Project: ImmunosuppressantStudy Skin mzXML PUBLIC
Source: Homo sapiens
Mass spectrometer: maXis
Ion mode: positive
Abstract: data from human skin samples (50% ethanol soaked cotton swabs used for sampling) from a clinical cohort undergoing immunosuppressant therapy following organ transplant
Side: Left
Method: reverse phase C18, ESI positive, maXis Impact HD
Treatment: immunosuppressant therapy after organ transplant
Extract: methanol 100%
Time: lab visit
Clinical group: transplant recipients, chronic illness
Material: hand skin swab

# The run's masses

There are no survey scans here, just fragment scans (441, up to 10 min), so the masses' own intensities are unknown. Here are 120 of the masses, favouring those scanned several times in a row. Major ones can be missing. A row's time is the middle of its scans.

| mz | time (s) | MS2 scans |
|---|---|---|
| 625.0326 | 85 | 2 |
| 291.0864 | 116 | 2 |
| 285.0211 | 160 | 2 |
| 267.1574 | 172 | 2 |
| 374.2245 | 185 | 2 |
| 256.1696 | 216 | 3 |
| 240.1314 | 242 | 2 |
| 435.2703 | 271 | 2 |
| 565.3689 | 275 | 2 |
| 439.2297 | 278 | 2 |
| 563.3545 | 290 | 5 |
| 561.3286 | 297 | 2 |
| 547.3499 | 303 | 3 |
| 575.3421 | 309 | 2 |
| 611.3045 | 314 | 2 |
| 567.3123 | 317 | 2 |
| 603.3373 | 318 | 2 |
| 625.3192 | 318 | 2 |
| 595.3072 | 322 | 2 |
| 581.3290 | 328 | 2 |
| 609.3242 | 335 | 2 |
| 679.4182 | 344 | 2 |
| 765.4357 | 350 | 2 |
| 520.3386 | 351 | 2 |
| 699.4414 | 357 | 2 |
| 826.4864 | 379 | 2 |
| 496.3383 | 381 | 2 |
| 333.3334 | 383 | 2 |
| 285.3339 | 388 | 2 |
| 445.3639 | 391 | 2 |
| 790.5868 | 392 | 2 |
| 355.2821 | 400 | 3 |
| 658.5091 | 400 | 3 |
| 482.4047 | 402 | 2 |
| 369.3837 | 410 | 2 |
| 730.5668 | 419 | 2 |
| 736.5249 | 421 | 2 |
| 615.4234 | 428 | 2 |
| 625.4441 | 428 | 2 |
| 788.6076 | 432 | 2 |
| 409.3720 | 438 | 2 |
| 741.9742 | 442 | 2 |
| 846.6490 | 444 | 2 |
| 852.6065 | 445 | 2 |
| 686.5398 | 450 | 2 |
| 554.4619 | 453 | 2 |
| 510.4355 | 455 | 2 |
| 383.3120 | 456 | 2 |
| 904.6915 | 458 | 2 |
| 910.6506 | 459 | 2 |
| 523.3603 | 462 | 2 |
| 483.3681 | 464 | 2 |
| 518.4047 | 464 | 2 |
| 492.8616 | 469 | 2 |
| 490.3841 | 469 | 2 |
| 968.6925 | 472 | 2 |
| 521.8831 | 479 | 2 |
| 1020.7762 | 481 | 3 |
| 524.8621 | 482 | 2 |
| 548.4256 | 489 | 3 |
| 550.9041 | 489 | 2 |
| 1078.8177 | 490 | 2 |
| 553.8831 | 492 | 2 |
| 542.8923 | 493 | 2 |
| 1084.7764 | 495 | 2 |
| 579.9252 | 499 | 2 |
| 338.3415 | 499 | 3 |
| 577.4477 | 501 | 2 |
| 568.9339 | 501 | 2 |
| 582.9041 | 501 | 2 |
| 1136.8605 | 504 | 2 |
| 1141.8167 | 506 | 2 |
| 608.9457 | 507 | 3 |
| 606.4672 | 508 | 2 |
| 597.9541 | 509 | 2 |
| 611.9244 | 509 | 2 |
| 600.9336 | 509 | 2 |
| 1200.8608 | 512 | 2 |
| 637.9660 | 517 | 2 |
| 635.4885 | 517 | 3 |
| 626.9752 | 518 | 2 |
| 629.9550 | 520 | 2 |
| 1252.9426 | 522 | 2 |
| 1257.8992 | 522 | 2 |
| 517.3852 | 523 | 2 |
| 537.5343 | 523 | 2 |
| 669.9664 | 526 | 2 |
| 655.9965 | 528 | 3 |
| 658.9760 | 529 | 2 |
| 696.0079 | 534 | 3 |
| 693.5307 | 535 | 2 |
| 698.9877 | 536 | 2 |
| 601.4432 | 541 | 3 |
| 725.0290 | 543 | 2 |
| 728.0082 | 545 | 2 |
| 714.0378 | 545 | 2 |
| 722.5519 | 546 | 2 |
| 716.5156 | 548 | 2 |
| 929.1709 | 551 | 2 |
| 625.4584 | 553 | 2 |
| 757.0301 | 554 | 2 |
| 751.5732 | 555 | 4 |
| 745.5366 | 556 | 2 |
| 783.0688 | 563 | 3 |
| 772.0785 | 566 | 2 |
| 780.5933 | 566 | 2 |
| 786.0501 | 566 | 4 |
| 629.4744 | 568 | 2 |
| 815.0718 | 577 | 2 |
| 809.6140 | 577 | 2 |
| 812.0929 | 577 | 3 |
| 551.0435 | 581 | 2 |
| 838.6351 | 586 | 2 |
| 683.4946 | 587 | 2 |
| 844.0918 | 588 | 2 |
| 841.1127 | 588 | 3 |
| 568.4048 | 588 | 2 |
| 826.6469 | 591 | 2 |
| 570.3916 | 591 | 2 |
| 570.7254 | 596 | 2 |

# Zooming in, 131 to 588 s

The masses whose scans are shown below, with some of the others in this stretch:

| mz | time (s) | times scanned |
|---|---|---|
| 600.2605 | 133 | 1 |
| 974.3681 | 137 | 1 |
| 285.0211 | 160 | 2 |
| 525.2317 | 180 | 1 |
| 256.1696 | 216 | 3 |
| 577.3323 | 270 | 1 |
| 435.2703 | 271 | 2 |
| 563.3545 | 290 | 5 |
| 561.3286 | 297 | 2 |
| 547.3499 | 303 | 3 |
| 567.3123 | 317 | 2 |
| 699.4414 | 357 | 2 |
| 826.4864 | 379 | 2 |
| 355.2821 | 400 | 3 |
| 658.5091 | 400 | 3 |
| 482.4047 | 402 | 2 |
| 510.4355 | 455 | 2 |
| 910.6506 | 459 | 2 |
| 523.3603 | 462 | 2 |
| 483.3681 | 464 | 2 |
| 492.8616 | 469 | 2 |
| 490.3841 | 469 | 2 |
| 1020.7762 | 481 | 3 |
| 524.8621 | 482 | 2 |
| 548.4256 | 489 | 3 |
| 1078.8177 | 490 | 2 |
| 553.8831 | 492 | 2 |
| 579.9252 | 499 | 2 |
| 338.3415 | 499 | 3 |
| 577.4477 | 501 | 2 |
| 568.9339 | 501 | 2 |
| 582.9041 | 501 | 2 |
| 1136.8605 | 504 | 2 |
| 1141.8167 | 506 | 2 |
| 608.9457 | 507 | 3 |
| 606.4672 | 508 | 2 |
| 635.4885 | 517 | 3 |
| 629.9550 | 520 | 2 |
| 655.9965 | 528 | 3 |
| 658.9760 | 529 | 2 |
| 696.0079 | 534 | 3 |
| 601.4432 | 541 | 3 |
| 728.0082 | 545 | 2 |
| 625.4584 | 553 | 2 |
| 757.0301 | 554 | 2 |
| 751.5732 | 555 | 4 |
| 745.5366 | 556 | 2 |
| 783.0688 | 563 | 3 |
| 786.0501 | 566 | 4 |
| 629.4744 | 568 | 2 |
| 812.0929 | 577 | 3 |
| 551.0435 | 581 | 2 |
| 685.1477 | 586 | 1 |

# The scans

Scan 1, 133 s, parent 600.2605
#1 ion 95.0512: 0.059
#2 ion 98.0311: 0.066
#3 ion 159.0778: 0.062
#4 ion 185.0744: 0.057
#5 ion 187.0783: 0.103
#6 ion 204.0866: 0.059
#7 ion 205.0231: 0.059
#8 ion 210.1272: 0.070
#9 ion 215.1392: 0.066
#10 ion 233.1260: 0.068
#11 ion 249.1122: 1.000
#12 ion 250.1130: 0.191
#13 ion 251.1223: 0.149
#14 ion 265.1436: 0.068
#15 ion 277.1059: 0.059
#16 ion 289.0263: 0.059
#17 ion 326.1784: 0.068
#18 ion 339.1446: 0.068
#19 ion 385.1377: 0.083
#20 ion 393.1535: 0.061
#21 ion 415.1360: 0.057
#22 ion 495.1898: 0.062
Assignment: Likely Lyoniresinol 9'-glucoside, COc1cc(C2c3c(cc(OC)c(O)c3OC)CC(CO)C2COC2OC(CO)C(O)C(O)C2O)cc(OC)c1O or a close isomer (C28H38O13, [M+NH4]+). A better scan would help confirm this. (p = 0.72).
Ranked candidates for C28H38O13 [M+NH4]+: Lyoniresinol 9'-glucoside, COc1cc(C2c3c(cc(OC)c(O)c3OC)CC(CO)C2COC2OC(CO)C(O)C(O)C2O)cc(OC)c1O (0.47); Lyoniresinol 9-glucoside, COc1cc(C2c3c(cc(OC)c(O)c3OC)CC(COC3OC(CO)C(O)C(O)C3O)C2CO)cc(OC)c1O (0.04); COc1cc(C2c3cc(OC)c(OC4OC(CO)C(O)C(O)C4O)c(OC)c3CC(CO)C2CO)cc(OC)c1O (0.03); other (0.46)
Peak assignments: 204.0866: C8H14NO5+; 210.1272: C15H16N+; 249.1122: C14H17O4+; 265.1436: C15H21O4+; 277.1059: C15H17O5+; 339.1446: C17H23O7+; 393.1535: C20H25O8+

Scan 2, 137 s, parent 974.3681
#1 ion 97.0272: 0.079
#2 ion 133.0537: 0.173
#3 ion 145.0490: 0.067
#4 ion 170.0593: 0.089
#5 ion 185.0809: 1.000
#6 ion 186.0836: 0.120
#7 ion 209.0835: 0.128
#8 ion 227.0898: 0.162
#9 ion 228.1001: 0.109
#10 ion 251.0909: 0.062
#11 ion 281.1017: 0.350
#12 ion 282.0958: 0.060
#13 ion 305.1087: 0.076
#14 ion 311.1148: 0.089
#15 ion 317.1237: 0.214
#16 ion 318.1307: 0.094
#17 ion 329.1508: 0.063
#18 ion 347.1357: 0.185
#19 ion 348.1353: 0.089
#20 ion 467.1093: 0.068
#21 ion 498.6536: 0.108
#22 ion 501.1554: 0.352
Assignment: Ion formula probably C40H64NO26+. (p = 0.51).
Peak assignments: 145.0490: C6H9O4+; 170.0593: C11H8NO+; 185.0809: C9H13O4+; 209.0835: C14H11NO+•; 228.1001: C11H16O5+•; 251.0909: C13H15O5+; 281.1017: C14H17O6+; 282.0958: C13H16NO6+; 305.1087: C9H21O11+; 317.1237: C14H21O8+; 347.1357: C15H23O9+; 501.1554: C29H25O8+

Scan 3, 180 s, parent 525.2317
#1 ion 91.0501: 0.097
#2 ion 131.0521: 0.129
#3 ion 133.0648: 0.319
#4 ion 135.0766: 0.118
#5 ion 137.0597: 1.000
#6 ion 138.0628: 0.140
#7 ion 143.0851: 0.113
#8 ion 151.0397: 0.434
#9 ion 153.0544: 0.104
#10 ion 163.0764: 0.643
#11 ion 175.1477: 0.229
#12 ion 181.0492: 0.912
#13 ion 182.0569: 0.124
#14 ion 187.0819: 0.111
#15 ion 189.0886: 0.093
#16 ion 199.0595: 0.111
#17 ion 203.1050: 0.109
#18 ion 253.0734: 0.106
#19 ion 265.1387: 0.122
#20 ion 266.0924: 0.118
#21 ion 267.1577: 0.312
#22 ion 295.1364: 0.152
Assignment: C26H37O11+; most likely C26H36O11 as [M+H]+. No structure assigned. (p = 0.76).
Ranked candidates for C26H36O11 [M+H]+: Secoisolariciresinol monoglucoside, COc1cc(CC(CO)C(COC2OC(CO)C(O)C(O)C2O)Cc2ccc(O)c(OC)c2)ccc1O (0.39); COc1cc(CC(CO)C(CO)Cc2ccc(OC3OC(CO)C(O)C(O)C3O)c(OC)c2)ccc1O (0.06); other (0.55)
Peak assignments: 133.0648: C9H9O+; 137.0597: C8H9O2+; 143.0851: C11H11+; 151.0397: C8H7O3+; 153.0544: C8H9O3+; 163.0764: C10H11O2+; 175.1477: C13H19+; 181.0492: C9H9O4+; 182.0569: C9H10O4+•; 199.0595: C9H11O5+; 266.0924: C17H14O3+•; 267.1577: C15H23O4+

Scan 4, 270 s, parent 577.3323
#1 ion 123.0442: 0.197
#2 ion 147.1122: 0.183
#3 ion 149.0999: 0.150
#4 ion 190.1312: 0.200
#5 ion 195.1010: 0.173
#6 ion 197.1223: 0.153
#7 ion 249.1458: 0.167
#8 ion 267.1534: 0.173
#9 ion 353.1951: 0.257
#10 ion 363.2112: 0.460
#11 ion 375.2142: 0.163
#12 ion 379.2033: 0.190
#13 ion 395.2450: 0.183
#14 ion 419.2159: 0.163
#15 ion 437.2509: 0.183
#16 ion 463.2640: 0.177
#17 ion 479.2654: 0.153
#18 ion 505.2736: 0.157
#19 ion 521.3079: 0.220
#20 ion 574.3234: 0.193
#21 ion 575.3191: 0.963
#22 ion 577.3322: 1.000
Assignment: Fragments with one fitting formula: 147.1122 C6H15N2O2+.

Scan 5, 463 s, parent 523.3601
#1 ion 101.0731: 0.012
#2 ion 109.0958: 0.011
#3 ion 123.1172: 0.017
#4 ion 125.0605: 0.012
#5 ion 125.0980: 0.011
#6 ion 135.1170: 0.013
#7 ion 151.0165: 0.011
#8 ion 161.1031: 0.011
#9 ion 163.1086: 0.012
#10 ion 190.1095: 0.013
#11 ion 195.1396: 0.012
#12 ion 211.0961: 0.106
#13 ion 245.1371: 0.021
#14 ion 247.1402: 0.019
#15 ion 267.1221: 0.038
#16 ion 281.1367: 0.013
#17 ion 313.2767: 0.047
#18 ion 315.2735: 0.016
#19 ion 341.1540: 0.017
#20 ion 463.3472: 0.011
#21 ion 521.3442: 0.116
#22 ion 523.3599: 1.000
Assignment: Composition C28H52NaO7+; not identified further. A better scan would help confirm this.

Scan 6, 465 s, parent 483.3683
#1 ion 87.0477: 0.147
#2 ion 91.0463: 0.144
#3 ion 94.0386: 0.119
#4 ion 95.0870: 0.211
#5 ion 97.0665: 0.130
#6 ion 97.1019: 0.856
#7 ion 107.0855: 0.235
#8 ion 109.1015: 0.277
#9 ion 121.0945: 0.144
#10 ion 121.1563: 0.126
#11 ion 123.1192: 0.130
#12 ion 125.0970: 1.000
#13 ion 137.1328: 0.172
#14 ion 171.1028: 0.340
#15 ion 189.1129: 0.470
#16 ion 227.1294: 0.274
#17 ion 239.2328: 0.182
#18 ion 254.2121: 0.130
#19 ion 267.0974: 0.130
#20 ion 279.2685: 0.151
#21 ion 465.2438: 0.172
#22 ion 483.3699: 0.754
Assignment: Ion formula probably C28H51O6+. May be an in-source fragment.

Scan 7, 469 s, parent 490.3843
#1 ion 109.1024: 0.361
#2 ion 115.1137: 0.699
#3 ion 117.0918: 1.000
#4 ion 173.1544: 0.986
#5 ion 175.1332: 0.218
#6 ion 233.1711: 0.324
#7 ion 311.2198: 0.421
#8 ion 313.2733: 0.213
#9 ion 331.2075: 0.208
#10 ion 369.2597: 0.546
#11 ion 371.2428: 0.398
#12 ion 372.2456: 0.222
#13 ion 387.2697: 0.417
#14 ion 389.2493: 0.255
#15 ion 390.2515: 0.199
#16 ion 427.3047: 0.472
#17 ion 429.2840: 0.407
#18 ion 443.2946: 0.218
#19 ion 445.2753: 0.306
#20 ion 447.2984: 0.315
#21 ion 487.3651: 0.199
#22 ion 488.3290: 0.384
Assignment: Fragments with one fitting formula: 173.1544 C10H21O2+, 117.0918 C6H13O2+.

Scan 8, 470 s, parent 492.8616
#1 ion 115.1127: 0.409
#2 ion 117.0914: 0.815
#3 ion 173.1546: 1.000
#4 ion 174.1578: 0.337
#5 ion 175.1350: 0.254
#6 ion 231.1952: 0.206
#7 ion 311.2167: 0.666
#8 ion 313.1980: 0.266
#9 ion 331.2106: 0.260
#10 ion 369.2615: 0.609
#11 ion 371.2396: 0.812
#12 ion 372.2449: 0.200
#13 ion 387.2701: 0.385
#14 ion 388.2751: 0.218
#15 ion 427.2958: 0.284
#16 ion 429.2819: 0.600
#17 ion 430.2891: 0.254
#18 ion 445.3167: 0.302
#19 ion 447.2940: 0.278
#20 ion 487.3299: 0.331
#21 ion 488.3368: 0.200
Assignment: Fragments with one fitting formula: 173.1546 C10H21O2+, 117.0914 C6H13O2+, 115.1127 C7H15O+.

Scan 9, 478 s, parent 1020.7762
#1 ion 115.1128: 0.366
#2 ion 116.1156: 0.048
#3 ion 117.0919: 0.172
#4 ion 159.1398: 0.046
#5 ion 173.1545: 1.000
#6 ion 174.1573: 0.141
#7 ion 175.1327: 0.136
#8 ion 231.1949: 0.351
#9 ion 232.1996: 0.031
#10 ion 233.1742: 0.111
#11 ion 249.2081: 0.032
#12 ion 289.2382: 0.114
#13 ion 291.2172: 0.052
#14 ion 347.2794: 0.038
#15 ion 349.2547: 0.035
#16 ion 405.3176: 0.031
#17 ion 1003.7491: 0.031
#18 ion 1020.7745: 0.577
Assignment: Ion formula probably C52H110NO17+. (p = 0.64).
Ranked candidates for C52H106O17 [M+NH4]+: CCCCOCC(C)OCC(C)OCC(C)OCC(C)OCC(C)OCC(C)OCC(C)OCC(C)OCC(C)OCC(C)OCC(C)OCC(C)OCC(C)OCC(C)OCC(C)OCC(C)O (0.48); other (0.52)
Peak assignments: 115.1128: C7H15O+; 117.0919: C6H13O2+; 173.1545: C10H21O2+; 175.1327: C9H19O3+; 231.1949: C13H27O3+; 233.1742: C12H25O4+; 289.2382: C16H33O4+; 291.2172: C15H31O5+; 1020.7745: C52H110NO17+ (precursor)

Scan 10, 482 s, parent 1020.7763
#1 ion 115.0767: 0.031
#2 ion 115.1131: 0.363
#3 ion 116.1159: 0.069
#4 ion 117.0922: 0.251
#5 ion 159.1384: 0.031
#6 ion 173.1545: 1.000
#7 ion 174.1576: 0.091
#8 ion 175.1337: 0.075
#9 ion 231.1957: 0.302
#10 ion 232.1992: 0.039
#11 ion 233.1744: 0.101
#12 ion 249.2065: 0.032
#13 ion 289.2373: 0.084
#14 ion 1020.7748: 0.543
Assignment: Ion formula probably C52H110NO17+. (p = 0.64).
Ranked candidates for C52H106O17 [M+NH4]+: CCCCOCC(C)OCC(C)OCC(C)OCC(C)OCC(C)OCC(C)OCC(C)OCC(C)OCC(C)OCC(C)OCC(C)OCC(C)OCC(C)OCC(C)OCC(C)OCC(C)O (0.48); other (0.52)
Peak assignments: 173.1545: C10H21O2+; 175.1337: C9H19O3+; 231.1957: C13H27O3+; 233.1744: C12H25O4+; 289.2373: C16H33O4+; 1020.7748: C52H110NO17+ (precursor)

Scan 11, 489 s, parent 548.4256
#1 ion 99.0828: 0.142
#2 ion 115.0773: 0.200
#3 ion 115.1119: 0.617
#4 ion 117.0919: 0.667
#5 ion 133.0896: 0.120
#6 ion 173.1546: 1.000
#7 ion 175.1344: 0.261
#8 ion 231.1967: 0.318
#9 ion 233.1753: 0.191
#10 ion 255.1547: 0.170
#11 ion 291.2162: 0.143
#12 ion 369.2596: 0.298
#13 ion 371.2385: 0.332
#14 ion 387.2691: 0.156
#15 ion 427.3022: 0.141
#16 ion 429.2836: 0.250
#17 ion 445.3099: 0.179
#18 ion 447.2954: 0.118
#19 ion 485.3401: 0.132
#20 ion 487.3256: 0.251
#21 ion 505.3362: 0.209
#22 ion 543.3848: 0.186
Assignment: Fragments with one fitting formula: 173.1546 C10H21O2+, 117.0919 C6H13O2+.

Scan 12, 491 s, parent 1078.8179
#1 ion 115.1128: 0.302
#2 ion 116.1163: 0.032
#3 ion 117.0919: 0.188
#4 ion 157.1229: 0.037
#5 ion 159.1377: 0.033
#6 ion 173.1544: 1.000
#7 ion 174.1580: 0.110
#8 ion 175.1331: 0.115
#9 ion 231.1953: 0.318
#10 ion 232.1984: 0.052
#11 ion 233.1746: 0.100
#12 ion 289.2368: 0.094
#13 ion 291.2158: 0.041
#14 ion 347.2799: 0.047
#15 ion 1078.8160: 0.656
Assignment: Fragments with one fitting formula: 173.1544 C10H21O2+, 117.0919 C6H13O2+, 115.1128 C7H15O+.

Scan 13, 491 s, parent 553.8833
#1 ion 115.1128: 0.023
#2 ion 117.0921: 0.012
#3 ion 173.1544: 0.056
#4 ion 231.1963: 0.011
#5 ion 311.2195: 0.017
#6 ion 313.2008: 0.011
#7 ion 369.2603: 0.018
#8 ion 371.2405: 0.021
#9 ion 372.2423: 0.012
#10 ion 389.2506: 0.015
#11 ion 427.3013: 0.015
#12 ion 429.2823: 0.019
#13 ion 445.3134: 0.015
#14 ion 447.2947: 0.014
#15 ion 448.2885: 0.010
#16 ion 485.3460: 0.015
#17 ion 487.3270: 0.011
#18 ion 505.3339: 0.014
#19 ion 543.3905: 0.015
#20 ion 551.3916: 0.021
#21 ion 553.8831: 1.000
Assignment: Fragments with one fitting formula: 173.1544 C10H21O2+, 117.0921 C6H13O2+, 115.1128 C7H15O+.

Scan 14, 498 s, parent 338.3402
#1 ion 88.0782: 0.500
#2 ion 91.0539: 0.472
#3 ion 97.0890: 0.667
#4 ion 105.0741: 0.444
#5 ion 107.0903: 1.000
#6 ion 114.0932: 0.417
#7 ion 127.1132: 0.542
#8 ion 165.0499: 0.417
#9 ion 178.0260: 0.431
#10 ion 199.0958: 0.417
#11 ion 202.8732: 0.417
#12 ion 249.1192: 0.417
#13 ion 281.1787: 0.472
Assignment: Ion formula probably C22H44NO+. A better scan would help confirm this. Some main peaks are unassigned, so the spectrum may be mixed.

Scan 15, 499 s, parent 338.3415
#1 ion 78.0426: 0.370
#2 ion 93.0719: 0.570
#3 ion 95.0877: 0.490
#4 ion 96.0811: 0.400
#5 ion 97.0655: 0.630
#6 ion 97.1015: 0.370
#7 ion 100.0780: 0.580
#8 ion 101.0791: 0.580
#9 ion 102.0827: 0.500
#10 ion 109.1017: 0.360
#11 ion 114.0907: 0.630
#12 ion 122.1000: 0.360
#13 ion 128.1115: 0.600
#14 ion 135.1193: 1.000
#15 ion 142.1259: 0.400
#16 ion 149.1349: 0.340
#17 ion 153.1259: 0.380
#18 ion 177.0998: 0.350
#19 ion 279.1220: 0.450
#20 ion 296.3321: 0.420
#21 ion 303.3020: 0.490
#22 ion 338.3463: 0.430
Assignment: Ion formula probably C22H44NO+. Some main peaks are unassigned, so the spectrum may be mixed.

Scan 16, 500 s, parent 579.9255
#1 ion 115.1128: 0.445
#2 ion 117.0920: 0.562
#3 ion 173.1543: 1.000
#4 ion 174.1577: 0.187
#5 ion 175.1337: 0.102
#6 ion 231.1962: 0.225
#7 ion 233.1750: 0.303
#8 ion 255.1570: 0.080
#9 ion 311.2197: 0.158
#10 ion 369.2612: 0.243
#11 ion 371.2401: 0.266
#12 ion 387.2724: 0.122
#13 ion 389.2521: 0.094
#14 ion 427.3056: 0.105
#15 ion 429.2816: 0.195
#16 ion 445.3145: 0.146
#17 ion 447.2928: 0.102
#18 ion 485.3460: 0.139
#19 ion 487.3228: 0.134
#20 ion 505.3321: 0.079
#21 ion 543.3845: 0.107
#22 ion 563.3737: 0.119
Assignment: Fragments with one fitting formula: 173.1543 C10H21O2+, 117.0920 C6H13O2+, 115.1128 C7H15O+.

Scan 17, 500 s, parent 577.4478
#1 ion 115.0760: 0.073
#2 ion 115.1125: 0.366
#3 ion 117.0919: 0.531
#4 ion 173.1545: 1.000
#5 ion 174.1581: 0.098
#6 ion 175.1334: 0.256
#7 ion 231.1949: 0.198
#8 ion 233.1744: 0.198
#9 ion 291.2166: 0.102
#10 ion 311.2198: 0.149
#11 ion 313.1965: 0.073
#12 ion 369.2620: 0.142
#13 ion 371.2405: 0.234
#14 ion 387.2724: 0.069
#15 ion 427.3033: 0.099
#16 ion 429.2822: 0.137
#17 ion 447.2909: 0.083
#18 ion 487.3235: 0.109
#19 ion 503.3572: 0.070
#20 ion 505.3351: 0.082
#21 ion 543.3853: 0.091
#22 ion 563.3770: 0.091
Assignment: Ion formula probably C35H61O6+. A better scan would help confirm this. (p = 0.82).
Peak assignments: 115.0760: C6H11O2+; 115.1125: C7H15O+; 117.0919: C6H13O2+; 173.1545: C10H21O2+; 175.1334: C9H19O3+; 231.1949: C13H27O3+; 233.1744: C12H25O4+; 291.2166: C15H31O5+; 311.2198: C18H31O4+; 313.1965: C24H25+; 369.2620: C21H37O5+; 371.2405: C20H35O6+; 387.2724: C21H39O6+ (loss of C14H22); 427.3033: C24H43O6+ (loss of C11H18)

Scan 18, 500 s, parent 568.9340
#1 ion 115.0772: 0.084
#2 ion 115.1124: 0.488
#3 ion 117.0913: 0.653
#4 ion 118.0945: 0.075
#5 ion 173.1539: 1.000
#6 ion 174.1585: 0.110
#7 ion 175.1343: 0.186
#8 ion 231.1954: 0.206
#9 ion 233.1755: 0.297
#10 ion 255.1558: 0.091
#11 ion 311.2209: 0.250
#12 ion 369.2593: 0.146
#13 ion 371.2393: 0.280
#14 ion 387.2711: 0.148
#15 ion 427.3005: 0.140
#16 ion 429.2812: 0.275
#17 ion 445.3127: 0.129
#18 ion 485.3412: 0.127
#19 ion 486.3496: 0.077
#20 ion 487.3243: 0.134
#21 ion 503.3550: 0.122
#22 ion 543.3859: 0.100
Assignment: Fragments with one fitting formula: 115.1124 C7H15O+.

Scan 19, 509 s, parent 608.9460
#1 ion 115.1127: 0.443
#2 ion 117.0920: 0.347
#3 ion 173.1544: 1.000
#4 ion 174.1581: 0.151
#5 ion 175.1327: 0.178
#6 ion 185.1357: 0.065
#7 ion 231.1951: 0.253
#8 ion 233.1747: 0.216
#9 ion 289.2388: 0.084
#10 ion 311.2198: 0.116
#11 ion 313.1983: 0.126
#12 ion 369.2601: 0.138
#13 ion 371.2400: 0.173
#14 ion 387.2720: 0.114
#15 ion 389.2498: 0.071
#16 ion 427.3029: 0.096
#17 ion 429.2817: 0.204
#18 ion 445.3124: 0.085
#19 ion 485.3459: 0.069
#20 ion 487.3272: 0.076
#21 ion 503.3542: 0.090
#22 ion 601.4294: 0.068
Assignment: Fragments with one fitting formula: 173.1544 C10H21O2+, 117.0920 C6H13O2+, 115.1127 C7H15O+.

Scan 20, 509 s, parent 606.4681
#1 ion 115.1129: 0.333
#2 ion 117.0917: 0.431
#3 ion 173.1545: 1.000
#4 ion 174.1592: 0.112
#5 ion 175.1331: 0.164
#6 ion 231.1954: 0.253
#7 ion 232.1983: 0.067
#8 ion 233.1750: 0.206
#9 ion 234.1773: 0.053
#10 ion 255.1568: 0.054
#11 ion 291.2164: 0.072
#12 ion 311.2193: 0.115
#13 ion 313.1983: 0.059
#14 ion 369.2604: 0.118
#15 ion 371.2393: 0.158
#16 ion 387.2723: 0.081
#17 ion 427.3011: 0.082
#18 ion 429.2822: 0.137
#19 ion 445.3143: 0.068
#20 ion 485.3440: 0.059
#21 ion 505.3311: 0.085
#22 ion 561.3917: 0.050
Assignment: Fragments with one fitting formula: 173.1545 C10H21O2+, 117.0917 C6H13O2+.

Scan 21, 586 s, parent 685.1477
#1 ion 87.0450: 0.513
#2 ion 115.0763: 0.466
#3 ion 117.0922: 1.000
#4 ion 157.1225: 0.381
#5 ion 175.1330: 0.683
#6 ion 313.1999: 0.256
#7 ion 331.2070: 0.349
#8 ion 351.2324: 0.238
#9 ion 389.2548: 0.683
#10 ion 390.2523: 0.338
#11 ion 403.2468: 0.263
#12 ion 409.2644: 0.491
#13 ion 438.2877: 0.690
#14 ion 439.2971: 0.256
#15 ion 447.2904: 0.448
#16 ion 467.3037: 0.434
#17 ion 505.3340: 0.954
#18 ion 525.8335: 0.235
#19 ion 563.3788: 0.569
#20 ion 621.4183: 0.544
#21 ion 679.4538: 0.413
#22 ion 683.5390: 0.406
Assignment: Fragments with one fitting formula: 115.0763 C6H11O2+, 87.0450 C4H7O2+.

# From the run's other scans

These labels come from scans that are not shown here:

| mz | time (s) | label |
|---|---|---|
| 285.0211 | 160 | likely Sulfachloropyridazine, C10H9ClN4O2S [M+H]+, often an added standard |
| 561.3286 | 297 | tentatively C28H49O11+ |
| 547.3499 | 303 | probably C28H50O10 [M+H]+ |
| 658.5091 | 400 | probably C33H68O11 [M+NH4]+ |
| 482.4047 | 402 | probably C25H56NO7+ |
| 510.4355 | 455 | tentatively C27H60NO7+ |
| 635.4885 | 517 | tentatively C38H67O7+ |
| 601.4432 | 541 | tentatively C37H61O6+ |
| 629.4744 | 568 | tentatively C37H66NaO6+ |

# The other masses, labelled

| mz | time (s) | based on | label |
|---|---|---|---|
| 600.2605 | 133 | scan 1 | likely Lyoniresinol 9'-glucoside or an isomer, C28H38O13 [M+NH4]+ |
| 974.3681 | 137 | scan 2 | tentatively C40H64NO26+ |
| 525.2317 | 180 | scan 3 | probably C26H36O11 [M+H]+ |
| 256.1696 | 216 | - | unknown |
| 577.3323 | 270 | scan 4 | unknown |
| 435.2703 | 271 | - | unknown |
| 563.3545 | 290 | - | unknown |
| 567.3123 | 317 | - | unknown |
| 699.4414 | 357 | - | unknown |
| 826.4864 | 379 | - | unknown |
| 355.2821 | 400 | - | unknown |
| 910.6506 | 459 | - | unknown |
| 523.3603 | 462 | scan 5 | probably C28H52NaO7+ |
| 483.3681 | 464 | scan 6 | tentatively C28H51O6+ |
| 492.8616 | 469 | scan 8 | unknown |
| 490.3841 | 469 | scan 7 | unknown |
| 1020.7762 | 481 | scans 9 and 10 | tentatively C52H110NO17+ |
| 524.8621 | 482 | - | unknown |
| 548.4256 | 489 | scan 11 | unknown |
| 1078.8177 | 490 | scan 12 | unknown |
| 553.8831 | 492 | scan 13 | unknown |
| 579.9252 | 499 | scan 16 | unknown |
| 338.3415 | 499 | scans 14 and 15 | tentatively C22H44NO+ (the spectrum may be mixed) |
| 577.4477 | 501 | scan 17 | tentatively C35H61O6+ |
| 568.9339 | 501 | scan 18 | unknown |
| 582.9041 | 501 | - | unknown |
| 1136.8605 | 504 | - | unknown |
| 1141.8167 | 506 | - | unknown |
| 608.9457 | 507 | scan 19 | unknown |
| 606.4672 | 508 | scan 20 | unknown |
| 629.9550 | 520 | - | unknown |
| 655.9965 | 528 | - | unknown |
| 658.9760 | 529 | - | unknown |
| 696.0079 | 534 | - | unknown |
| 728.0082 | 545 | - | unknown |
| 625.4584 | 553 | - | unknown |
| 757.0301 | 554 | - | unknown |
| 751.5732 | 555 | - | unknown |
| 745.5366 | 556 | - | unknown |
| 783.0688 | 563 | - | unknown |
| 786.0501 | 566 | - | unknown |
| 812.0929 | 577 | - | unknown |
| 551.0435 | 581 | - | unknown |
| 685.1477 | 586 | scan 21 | unknown |